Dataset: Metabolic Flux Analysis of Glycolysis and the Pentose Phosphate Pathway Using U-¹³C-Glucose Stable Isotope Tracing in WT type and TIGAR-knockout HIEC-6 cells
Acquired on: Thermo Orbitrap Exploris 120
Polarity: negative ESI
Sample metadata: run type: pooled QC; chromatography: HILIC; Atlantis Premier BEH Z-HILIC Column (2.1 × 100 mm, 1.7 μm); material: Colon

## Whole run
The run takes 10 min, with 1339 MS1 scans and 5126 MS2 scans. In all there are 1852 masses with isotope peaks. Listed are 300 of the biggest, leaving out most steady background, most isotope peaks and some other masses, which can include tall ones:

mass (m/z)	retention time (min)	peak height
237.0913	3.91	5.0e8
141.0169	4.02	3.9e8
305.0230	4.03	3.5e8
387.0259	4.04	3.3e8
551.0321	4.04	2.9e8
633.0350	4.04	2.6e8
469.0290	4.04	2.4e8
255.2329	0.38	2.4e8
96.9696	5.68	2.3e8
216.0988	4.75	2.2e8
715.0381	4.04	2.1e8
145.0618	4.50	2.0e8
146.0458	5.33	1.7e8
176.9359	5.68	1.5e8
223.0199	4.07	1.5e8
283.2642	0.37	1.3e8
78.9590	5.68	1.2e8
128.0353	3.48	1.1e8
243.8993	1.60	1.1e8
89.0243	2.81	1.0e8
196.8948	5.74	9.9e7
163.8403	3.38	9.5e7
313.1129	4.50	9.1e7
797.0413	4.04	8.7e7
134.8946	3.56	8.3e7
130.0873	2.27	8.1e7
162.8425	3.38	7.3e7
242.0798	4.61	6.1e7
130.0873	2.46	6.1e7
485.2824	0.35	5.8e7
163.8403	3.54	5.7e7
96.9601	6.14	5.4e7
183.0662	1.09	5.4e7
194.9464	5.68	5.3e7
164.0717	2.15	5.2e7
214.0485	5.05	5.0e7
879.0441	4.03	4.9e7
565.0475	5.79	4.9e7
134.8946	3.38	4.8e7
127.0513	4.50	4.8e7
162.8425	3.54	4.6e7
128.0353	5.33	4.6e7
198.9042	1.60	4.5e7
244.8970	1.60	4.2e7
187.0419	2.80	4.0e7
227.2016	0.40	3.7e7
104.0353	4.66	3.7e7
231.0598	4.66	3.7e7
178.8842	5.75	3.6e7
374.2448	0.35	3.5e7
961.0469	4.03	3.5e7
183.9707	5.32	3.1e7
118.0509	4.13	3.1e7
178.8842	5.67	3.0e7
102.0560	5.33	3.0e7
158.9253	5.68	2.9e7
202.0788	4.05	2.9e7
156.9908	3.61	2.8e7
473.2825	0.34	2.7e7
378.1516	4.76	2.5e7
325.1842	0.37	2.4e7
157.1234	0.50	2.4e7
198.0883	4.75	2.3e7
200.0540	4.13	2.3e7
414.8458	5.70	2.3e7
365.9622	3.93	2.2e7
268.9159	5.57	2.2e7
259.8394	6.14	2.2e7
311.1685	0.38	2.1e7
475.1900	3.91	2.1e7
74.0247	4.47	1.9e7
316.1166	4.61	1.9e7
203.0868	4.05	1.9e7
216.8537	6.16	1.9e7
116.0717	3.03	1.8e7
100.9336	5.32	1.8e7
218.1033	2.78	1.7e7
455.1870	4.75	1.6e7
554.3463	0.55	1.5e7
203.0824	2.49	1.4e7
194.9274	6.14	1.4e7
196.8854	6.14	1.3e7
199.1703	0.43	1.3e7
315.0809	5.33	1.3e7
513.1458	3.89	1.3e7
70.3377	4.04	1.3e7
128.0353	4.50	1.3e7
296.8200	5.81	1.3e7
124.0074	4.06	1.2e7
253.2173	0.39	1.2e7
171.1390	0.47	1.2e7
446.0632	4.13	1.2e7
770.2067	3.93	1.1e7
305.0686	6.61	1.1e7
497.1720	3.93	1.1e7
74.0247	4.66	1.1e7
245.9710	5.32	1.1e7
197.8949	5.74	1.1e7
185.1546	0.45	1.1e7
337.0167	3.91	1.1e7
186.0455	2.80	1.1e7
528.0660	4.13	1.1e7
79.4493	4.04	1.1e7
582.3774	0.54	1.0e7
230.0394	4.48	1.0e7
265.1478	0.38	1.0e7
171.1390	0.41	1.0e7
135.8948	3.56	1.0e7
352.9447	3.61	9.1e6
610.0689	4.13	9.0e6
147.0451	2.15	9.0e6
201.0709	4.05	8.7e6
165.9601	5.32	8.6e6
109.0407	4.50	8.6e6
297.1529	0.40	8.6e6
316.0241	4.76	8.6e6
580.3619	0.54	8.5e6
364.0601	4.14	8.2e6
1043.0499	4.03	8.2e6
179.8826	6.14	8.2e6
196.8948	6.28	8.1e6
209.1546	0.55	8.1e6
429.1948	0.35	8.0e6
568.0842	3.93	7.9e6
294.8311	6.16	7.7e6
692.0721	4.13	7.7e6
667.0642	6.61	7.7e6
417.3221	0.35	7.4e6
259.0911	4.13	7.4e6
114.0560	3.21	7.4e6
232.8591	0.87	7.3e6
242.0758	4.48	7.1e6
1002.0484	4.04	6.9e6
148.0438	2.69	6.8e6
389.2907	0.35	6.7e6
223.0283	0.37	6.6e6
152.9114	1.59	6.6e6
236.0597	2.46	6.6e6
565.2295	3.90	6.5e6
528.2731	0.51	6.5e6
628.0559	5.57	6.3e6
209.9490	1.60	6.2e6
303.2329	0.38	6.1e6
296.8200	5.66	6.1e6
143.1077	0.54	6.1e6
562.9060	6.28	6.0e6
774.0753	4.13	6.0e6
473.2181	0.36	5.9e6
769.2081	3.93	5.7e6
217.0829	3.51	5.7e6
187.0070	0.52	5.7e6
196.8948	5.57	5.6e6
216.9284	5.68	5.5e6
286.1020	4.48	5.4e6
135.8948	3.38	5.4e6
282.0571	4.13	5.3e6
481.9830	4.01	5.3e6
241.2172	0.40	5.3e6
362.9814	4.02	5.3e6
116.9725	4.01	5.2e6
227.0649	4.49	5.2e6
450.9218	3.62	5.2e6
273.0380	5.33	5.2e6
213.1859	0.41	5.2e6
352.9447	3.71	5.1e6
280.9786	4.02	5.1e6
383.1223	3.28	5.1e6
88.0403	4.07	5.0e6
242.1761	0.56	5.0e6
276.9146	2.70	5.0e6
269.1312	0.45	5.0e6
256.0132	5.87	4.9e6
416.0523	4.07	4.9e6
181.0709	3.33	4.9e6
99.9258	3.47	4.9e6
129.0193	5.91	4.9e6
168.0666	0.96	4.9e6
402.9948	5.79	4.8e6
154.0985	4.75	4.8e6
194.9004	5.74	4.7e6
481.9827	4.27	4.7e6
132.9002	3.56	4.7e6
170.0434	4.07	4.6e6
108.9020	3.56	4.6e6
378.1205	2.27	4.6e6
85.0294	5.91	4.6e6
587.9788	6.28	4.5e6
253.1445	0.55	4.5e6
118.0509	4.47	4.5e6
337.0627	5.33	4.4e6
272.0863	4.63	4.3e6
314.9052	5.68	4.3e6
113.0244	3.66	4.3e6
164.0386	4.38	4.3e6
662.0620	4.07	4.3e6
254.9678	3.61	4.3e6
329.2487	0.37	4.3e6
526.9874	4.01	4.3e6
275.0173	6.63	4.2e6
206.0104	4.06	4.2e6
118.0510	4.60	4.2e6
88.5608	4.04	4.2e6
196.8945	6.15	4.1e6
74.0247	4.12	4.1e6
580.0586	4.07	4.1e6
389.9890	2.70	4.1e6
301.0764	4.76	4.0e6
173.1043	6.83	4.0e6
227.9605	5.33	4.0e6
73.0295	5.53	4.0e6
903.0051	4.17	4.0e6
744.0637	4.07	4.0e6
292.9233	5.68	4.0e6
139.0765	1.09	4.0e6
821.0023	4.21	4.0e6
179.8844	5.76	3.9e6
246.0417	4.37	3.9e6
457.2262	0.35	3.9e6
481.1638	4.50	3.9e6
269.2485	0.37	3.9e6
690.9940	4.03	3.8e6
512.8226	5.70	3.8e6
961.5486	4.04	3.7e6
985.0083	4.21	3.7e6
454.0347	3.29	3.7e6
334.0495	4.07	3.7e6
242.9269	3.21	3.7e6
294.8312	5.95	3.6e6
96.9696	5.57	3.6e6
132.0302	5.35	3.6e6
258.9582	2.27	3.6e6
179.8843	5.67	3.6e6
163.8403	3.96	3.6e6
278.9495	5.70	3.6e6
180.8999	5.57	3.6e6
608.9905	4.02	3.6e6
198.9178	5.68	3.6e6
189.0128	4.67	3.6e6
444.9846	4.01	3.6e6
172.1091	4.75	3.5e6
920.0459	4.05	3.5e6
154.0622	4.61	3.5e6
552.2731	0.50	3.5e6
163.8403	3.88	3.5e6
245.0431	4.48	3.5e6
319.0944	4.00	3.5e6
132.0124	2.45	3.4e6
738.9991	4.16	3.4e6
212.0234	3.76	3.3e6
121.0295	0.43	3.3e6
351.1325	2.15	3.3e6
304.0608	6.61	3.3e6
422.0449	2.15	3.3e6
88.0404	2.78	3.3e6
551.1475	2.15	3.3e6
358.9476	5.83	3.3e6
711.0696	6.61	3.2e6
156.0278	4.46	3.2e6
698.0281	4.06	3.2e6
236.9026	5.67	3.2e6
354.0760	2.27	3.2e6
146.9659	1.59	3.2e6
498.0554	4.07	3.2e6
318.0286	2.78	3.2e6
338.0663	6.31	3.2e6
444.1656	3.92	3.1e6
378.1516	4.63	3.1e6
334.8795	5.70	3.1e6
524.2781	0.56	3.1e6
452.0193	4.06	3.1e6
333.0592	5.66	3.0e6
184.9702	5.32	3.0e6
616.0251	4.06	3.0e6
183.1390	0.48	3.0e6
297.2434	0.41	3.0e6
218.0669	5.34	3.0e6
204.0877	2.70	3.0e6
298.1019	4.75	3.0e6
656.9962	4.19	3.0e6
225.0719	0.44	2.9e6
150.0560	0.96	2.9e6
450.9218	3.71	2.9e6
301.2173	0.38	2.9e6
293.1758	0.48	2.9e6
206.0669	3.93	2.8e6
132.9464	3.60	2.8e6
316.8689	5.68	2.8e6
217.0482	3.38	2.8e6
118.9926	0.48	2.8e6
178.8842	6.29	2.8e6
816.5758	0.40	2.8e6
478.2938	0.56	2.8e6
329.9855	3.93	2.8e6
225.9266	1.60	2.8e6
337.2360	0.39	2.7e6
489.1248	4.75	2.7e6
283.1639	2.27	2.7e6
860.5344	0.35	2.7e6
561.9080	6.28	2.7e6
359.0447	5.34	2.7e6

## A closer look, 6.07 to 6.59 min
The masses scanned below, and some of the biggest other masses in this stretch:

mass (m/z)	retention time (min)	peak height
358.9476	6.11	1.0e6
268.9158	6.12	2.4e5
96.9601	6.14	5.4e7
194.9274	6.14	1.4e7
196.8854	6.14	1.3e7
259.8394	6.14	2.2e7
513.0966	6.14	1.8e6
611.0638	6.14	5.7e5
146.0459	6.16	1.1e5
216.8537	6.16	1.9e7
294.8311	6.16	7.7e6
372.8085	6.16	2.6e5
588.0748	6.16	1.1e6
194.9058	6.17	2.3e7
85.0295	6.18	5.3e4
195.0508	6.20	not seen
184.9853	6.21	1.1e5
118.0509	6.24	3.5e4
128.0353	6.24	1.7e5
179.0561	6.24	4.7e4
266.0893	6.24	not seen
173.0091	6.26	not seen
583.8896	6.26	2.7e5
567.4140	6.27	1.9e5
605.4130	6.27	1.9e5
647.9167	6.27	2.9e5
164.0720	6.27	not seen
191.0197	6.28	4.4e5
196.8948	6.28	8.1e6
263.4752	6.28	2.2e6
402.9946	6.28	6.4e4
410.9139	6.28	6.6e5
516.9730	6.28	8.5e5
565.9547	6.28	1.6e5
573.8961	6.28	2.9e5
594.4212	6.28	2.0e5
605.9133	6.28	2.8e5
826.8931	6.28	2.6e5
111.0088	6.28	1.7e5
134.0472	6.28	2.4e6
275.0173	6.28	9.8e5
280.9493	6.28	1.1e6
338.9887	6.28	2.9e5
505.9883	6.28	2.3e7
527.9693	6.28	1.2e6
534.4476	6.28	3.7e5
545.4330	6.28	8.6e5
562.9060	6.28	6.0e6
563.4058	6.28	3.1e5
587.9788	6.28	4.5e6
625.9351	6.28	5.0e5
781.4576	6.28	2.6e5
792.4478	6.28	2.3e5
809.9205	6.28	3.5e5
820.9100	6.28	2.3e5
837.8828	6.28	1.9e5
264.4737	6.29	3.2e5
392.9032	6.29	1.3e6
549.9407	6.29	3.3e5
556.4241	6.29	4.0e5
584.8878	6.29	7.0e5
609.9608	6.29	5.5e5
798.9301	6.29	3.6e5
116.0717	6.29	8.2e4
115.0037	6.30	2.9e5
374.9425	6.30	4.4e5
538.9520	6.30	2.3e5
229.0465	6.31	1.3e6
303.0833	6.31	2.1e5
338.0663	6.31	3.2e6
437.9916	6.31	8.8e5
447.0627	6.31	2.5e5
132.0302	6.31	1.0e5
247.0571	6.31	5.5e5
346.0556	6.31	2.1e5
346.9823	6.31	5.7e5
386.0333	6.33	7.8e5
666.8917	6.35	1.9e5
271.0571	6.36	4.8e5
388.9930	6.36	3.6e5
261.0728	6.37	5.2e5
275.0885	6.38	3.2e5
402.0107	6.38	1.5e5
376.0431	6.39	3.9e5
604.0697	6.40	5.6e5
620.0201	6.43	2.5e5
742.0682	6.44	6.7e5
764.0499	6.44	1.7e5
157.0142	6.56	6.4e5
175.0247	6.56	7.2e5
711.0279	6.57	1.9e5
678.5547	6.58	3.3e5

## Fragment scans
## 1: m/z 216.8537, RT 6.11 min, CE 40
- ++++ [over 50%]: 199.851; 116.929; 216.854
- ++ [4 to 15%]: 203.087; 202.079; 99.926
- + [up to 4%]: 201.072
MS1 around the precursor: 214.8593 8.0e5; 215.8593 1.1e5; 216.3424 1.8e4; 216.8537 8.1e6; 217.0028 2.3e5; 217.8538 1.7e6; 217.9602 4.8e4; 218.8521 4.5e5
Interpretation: Likely inorganic or metal-containing ion. Estimated probability 0.80.

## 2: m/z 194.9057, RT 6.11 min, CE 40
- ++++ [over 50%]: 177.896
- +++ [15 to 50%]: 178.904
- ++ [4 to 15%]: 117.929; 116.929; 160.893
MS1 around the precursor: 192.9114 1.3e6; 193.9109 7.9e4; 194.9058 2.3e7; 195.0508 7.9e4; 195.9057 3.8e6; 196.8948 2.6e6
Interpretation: Likely inorganic or metal-containing ion. Estimated probability 0.80.

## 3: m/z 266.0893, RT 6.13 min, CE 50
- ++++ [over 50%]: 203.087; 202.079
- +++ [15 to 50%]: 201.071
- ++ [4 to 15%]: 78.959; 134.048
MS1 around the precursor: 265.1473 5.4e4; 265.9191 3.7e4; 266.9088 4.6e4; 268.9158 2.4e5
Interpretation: Tentative composition C10H12N5O4-. Much of the strong signal is not assigned to this ion.

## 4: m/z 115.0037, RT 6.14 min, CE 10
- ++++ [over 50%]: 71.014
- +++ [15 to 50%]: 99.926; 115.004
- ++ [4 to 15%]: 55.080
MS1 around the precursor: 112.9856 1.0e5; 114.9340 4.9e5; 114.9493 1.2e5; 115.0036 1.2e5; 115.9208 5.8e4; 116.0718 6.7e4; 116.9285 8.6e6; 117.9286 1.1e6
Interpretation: Likely formula C4H4O4 ([M-H]-, ion C4H3O4-). Estimated probability 0.97.
Possible structures for C4H4O4 [M-H]- (probability):
- Fumaric acid, O=C(O)C=CC(=O)O: 0.41
- 2-oxooxetane-3-carboxylic acid, O=C(O)C1COC1=O: 0.10
- 2-methyl-3-oxooxirane-2-carboxylic acid, CC1(C(=O)O)OC1=O: 0.05
- other: 0.44

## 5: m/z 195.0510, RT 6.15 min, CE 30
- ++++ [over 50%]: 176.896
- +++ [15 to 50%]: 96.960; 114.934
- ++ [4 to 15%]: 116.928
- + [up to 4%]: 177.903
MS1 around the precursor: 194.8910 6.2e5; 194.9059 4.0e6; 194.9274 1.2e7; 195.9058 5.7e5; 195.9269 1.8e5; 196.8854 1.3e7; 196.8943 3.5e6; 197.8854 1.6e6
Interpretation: Tentative composition C6H11O7-. This spectrum alone may not be enough to confirm it.

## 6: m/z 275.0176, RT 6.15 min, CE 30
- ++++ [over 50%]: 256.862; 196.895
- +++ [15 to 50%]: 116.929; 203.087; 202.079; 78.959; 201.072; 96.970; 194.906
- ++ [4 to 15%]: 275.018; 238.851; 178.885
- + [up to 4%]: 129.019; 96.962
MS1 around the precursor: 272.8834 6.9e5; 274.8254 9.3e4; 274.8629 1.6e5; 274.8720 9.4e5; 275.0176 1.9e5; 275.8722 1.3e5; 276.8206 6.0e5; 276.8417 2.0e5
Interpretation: Assigned ions: 96.970 H2O4P-, 78.959 O3P-. Likely formula C6H13O10P ([M-H]-, ion C6H12O10P-). Much of the strong signal is not assigned to this ion. The spectrum may be mixed.

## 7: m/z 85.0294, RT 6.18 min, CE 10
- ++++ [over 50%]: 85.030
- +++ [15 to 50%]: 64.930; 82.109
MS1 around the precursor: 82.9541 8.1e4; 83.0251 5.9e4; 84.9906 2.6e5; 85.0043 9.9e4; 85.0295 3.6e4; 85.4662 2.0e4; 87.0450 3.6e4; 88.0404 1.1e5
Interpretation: Ion formula C4H5O2-; adduct and structure open. May be an in-source fragment. The spectrum may be mixed.

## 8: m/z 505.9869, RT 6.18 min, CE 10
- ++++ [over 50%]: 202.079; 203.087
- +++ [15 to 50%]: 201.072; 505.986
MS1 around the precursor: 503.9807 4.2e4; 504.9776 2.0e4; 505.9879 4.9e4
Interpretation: Likely copper adduct ion: CuC13H18N3O12Cl-. Estimated probability 0.57.

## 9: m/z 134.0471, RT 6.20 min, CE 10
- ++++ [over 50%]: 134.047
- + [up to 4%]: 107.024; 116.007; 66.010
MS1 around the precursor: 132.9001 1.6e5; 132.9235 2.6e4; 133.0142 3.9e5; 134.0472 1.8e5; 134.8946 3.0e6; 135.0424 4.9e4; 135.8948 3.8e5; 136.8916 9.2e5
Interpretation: Ion formula C5H4N5-; adduct and structure open. Estimated probability 1.00.

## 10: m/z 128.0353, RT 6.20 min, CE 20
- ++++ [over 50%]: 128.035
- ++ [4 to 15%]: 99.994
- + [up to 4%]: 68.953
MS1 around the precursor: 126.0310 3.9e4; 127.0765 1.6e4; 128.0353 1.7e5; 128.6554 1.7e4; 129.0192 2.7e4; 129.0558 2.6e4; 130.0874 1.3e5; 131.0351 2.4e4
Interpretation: Tentative composition C5H6NO3-. This ion alone may not settle the call.

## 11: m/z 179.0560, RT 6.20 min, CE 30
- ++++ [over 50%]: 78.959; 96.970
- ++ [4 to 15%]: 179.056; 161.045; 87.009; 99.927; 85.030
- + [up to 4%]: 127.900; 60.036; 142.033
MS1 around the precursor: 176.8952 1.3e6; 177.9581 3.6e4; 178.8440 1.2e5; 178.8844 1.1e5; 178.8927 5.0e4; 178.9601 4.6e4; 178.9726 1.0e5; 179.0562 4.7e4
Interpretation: Assigned ions: 161.045 C6H9O5-, 87.009 C3H3O3-, 85.030 C4H5O2-. Tentative composition C6H11O6-. Much of the strong signal is not assigned to this ion. The spectrum may be mixed.

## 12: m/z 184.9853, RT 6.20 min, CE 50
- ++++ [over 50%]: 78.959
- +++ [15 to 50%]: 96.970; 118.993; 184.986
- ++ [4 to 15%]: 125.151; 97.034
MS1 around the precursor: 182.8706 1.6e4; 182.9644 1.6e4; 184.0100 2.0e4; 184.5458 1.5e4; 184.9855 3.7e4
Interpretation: Fragment formulas: 96.970 H2O4P-, 78.959 O3P-. Likely formula C3H7O7P ([M-H]-, ion C3H6O7P-). Estimated probability 0.97.
Possible structures for C3H7O7P [M-H]- (probability):
- 3-phosphoglyceric acid, O=C(O)C(O)COP(=O)(O)O: 0.31
- 2-phosphoglyceric acid, O=C(O)C(CO)OP(=O)(O)O: 0.26
- phosphono 2,3-dihydroxypropanoate, O=C(OP(=O)(O)O)C(O)CO: 0.07
- other: 0.36

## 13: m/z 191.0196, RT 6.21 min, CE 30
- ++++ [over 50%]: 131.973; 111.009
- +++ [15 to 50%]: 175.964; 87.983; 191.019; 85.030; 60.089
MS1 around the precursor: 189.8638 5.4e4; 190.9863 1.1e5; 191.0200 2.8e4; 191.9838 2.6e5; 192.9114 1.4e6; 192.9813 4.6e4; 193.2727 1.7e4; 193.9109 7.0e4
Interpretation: Peaks explained: 111.009 C5H3O3-, 85.030 C4H5O2-. Ion formula C6H7O7-; adduct and structure open. Much of the strong signal is not assigned to this ion. The spectrum may be mixed.

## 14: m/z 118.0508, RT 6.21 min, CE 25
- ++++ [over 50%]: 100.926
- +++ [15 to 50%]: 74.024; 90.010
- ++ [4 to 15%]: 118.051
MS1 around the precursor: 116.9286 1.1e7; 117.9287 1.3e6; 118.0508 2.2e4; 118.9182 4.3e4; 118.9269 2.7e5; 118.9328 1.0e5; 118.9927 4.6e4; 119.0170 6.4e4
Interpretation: Ion formula C4H8NO3-; adduct and structure open. The spectrum may be mixed.

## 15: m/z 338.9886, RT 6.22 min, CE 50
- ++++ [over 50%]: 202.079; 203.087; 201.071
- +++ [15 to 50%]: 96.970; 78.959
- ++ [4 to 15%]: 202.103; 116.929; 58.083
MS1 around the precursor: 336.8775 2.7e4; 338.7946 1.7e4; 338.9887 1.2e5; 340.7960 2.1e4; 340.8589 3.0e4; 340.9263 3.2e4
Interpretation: Tentative composition C6H13O12P2-. Much of the strong signal is not assigned to this ion.

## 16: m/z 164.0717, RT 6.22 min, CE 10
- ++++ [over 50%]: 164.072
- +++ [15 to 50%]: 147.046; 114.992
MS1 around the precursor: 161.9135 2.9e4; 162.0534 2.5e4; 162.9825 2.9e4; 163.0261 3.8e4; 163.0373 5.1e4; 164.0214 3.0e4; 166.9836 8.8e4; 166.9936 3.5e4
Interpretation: Mass differences fit NH3 to 147.046. Likely formula C9H11NO2 ([M-H]-, ion C9H10NO2-). A better scan would help confirm this. Estimated probability 0.85.
Possible structures for C9H11NO2 [M-H]- (probability):
- 4-(2-aminocyclopropyl)benzene-1,3-diol, NC1CC1c1ccc(O)cc1O: 0.06
- Phenylalanine, NC(Cc1ccccc1)C(=O)O: 0.04
- other: 0.90

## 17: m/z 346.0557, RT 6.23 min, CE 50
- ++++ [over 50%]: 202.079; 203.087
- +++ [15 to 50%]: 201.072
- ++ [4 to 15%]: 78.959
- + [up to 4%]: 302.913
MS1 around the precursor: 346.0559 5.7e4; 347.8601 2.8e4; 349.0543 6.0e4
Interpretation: Tentative composition C10H13N5O7P-. Much of the strong signal is not assigned to this ion.

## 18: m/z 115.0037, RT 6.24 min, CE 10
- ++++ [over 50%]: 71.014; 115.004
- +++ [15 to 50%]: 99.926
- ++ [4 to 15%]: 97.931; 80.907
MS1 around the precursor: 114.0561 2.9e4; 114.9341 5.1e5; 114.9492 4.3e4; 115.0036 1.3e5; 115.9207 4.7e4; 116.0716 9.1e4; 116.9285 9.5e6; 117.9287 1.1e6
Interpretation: Ion formula C4H3O4-; adduct and structure open. May be an in-source fragment. Estimated probability 1.00.

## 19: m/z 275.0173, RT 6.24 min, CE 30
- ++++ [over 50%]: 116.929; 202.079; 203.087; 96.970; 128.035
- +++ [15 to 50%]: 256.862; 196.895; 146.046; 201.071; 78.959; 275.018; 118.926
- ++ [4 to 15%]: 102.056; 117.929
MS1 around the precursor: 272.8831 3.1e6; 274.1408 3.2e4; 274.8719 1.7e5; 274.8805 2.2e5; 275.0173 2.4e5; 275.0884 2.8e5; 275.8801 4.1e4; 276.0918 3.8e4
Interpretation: Ion formula C6H12O10P-; adduct and structure open. A better scan would help confirm this. Much of the strong signal is not assigned to this ion. The spectrum may be mixed.

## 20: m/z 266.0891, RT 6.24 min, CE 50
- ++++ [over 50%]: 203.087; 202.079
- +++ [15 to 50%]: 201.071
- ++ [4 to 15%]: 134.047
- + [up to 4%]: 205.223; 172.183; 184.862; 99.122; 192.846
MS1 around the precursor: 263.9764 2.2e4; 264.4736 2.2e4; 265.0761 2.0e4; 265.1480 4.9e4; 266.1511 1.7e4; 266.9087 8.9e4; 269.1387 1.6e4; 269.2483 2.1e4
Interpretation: Tentative composition C10H12N5O4-. Much of the strong signal is not assigned to this ion.

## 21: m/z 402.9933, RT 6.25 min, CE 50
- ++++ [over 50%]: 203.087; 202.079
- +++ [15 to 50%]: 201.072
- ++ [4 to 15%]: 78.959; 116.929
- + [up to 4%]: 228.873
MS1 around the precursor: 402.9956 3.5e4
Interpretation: Ion formula C9H13N2O12P2-; adduct and structure open. A better scan would help confirm this. Much of the strong signal is not assigned to this ion.

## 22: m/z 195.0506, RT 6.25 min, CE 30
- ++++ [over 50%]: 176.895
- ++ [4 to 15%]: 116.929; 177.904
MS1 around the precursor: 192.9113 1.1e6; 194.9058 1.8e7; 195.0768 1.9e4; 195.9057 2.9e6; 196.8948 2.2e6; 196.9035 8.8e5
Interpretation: Tentative composition C6H11O7-.

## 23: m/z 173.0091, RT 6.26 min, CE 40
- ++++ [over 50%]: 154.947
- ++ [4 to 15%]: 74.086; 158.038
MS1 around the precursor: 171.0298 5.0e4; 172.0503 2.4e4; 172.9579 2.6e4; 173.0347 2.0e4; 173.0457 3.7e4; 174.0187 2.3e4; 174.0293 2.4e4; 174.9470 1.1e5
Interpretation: Tentative composition C6H5O6-. Much of the strong signal is not assigned to this ion.

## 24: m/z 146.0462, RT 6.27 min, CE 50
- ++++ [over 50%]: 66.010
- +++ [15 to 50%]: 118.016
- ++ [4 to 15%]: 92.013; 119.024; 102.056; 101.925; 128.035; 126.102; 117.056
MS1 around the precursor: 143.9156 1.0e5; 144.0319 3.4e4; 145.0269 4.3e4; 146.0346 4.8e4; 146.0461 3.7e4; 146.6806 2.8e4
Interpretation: Fragments with one fitting formula: 128.035 C5H6NO3-, 102.056 C4H8NO2-. The spectrum may be mixed.

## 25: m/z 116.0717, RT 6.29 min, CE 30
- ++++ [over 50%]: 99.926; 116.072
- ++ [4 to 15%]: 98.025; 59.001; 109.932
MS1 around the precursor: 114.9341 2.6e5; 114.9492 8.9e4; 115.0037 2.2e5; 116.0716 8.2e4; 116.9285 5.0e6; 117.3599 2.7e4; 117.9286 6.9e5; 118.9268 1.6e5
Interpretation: Tentative composition C5H10NO2-.

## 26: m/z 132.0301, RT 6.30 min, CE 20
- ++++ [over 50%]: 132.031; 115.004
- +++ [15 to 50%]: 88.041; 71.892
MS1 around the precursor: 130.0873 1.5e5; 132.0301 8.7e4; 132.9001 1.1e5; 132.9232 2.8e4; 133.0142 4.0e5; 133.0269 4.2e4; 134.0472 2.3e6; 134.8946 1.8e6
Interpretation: Mass differences fit NH3 to 115.004, CO2 to 88.041. Peaks explained: 115.004 C4H3O4-, 88.041 C3H6NO2-. Tentatively Aspartic acid, NC(CC(=O)O)C(=O)O or a related isomer (C4H7NO4, [M-H]-). Estimated probability 0.52. Likely class: Carboxylic acids and derivatives.
Possible structures for C4H7NO4 [M-H]- (probability):
- Aspartic acid, NC(CC(=O)O)C(=O)O: 0.43
- Iminodiacetic acid, O=C(O)CNCC(=O)O: 0.09
- other: 0.48

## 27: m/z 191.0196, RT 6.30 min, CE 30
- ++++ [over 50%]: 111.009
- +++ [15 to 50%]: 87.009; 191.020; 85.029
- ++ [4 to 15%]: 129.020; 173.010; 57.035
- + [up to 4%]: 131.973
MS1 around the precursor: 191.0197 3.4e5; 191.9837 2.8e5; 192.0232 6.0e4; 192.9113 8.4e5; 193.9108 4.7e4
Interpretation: Fragment formulas: 111.009 C5H3O3-, 87.009 C3H3O3-. [M-H]-, C6H8O7, C(=O)(O)C(O)(CC(=O)O)CC(=O)O, Citric acid [level 2]. Class: Organic acids and derivatives > Carboxylic acids and derivatives.

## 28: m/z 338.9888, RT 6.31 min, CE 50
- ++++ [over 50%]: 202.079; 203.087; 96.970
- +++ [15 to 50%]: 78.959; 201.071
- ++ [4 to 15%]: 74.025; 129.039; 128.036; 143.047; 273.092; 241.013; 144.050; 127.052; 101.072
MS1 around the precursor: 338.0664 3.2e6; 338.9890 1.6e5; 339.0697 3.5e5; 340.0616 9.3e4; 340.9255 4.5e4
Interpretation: Peaks explained: 241.013 C6H10O8P-, 96.970 H2O4P-, 78.959 O3P-. Tentative composition C6H13O12P2-. Much of the strong signal is not assigned to this ion. The spectrum may be mixed.

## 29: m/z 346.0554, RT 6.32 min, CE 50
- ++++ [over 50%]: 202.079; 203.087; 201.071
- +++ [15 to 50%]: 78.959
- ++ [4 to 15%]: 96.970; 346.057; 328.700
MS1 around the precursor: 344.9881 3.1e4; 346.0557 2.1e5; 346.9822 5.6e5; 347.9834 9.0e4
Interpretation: Fragment formulas: 96.970 H2O4P-, 78.959 O3P-. Tentative composition C10H13N5O7P-. Much of the strong signal is not assigned to this ion.

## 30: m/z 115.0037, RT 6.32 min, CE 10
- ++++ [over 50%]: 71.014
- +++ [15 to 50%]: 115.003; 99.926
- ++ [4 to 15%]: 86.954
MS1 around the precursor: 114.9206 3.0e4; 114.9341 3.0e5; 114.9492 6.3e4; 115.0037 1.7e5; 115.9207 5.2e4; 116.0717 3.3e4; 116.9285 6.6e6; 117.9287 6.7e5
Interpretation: Ion formula C4H3O4-; adduct and structure open. May be an in-source fragment. Estimated probability 1.00.

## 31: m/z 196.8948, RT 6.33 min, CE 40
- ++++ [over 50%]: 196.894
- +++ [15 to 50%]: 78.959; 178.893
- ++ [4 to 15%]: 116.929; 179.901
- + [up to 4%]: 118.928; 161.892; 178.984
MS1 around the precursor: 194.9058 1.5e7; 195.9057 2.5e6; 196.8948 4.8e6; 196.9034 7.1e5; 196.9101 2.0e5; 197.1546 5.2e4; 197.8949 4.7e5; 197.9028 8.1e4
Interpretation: Likely inorganic or metal-containing ion. Estimated probability 0.80.

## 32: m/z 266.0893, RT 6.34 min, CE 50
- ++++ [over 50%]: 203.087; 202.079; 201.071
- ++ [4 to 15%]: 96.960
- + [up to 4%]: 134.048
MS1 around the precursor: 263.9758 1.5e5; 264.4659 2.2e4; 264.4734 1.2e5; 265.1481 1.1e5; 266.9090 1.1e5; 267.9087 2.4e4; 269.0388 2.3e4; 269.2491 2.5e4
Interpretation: Tentative composition C10H12N5O4-. Much of the strong signal is not assigned to this ion.

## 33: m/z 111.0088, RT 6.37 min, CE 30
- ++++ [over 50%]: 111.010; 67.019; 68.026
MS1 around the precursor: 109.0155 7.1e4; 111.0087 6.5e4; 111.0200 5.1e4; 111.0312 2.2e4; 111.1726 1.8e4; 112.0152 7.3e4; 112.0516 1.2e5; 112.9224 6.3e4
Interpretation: Ion formula C5H3O3-; adduct and structure open. May be an in-source fragment. Estimated probability 0.98.

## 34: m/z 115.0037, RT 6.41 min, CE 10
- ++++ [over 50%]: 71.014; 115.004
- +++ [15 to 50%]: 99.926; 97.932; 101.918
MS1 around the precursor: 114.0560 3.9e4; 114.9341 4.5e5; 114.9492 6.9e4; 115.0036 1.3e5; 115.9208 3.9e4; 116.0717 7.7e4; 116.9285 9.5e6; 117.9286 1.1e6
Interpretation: Likely formula C4H4O4 ([M-H]-, ion C4H3O4-). Estimated probability 0.97.
Possible structures for C4H4O4 [M-H]- (probability):
- Fumaric acid, O=C(O)C=CC(=O)O: 0.37
- 3-hydroxy-4-oxobut-2-enoic acid, O=CC(O)=CC(=O)O: 0.07
- other: 0.56

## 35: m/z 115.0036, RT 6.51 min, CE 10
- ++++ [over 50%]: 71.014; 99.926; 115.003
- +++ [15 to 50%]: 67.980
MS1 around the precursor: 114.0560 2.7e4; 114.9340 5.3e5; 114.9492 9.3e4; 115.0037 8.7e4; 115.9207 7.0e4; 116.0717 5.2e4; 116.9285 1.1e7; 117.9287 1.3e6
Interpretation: Likely formula C4H4O4 ([M-H]-, ion C4H3O4-). Estimated probability 0.97.
Possible structures for C4H4O4 [M-H]- (probability):
- Fumaric acid, O=C(O)C=CC(=O)O: 0.41
- 2-methyl-3-oxooxirane-2-carboxylic acid, CC1(C(=O)O)OC1=O: 0.05
- 3-hydroxy-4-oxobut-2-enoic acid, O=CC(O)=CC(=O)O: 0.05
- other: 0.49

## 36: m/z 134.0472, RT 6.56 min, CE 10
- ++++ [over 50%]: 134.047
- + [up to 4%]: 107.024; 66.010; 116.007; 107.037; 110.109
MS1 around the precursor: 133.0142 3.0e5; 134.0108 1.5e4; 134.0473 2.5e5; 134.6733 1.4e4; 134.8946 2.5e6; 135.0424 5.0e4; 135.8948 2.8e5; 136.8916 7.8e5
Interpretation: Ion formula C5H4N5-; adduct and structure open. Estimated probability 1.00.

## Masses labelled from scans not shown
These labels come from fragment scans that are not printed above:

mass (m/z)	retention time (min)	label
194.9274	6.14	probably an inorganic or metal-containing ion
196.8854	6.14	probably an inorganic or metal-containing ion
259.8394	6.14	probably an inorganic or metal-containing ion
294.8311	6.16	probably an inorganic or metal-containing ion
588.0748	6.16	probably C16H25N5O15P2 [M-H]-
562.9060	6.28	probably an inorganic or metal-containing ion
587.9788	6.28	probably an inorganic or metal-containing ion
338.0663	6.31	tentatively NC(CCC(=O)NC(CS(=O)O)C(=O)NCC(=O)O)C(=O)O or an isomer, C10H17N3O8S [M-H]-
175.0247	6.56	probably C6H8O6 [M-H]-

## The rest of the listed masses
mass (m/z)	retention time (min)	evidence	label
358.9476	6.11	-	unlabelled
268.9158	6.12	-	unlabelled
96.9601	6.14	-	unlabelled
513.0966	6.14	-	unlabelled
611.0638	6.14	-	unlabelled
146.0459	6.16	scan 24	unlabelled
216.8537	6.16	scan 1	probably an inorganic or metal-containing ion
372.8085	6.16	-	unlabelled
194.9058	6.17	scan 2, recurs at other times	probably an inorganic or metal-containing ion (perhaps background, or a peak's tail)
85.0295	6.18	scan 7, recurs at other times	probably C4H5O2- (the spectrum may be mixed) (perhaps background, or a peak's tail)
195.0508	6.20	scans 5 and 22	tentatively C6H11O7- (not in the survey scan, so doubtful)
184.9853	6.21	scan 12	probably C3H7O7P [M-H]-
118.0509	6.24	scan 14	probably C4H8NO3- (the spectrum may be mixed)
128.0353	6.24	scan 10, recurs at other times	tentatively C5H6NO3- (perhaps background, or a peak's tail)
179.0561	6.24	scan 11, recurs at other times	tentatively C6H11O6- (the spectrum may be mixed) (perhaps background, or a peak's tail)
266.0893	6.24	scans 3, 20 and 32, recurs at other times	tentatively C10H12N5O4- (the spectrum may be mixed) (not in the survey scan, so doubtful) (perhaps background, or a peak's tail)
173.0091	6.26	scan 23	tentatively C6H5O6- (the spectrum may be mixed) (not in the survey scan, so doubtful)
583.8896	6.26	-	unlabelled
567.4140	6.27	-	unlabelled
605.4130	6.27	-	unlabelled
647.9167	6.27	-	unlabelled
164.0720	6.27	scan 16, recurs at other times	probably C9H11NO2 [M-H]- (not in the survey scan, so doubtful) (perhaps background, or a peak's tail)
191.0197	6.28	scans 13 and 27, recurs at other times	putatively Citric acid, C6H8O7 [M-H]- (perhaps background, or a peak's tail)
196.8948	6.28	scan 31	probably an inorganic or metal-containing ion
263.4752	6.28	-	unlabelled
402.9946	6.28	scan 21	probably C9H13N2O12P2- (the spectrum may be mixed)
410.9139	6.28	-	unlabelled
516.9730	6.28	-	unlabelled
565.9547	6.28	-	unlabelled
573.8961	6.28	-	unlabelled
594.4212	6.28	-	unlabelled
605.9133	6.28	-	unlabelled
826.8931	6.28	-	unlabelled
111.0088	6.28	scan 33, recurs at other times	probably C5H3O3- (perhaps background, or a peak's tail)
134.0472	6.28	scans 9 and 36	C5H4N5-
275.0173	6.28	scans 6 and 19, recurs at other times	probably C6H13O10P [M-H]- (the spectrum may be mixed) (perhaps background, or a peak's tail)
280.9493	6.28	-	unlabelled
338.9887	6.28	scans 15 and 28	tentatively C6H13O12P2- (the spectrum may be mixed)
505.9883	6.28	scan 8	probably a copper adduct ion
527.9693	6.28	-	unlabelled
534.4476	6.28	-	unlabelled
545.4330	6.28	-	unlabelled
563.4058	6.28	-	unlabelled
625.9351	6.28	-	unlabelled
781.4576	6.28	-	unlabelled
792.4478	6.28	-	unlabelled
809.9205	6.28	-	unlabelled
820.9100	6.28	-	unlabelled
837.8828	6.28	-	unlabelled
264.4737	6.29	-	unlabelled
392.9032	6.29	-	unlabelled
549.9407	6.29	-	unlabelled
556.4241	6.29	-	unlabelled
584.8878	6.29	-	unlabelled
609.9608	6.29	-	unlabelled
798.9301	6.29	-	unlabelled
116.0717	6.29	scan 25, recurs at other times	tentatively C5H10NO2- (perhaps background, or a peak's tail)
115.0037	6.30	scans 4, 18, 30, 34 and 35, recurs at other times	probably C4H4O4 [M-H]- (perhaps background, or a peak's tail)
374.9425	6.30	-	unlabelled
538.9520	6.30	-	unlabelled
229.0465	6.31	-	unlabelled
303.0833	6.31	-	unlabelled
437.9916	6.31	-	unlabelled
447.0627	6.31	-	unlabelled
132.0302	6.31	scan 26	tentatively Aspartic acid or an isomer, C4H7NO4 [M-H]-
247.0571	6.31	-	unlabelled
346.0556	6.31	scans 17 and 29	tentatively C10H13N5O7P- (the spectrum may be mixed)
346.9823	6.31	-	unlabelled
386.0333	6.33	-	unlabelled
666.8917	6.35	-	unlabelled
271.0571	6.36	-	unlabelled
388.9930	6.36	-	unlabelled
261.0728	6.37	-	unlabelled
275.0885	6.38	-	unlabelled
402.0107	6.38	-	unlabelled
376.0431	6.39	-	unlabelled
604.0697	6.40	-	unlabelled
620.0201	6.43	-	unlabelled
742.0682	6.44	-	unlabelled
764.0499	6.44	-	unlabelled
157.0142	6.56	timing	probably [M-H-H2O]- of the molecule that gives 175.0247 (C6H8O6)
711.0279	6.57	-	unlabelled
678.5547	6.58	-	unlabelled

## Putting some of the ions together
- At 6.56 min, 2 masses probably come from one molecule, C6H8O6: 175.0247 [M-H]- and 157.0142 [M-H-H2O]-.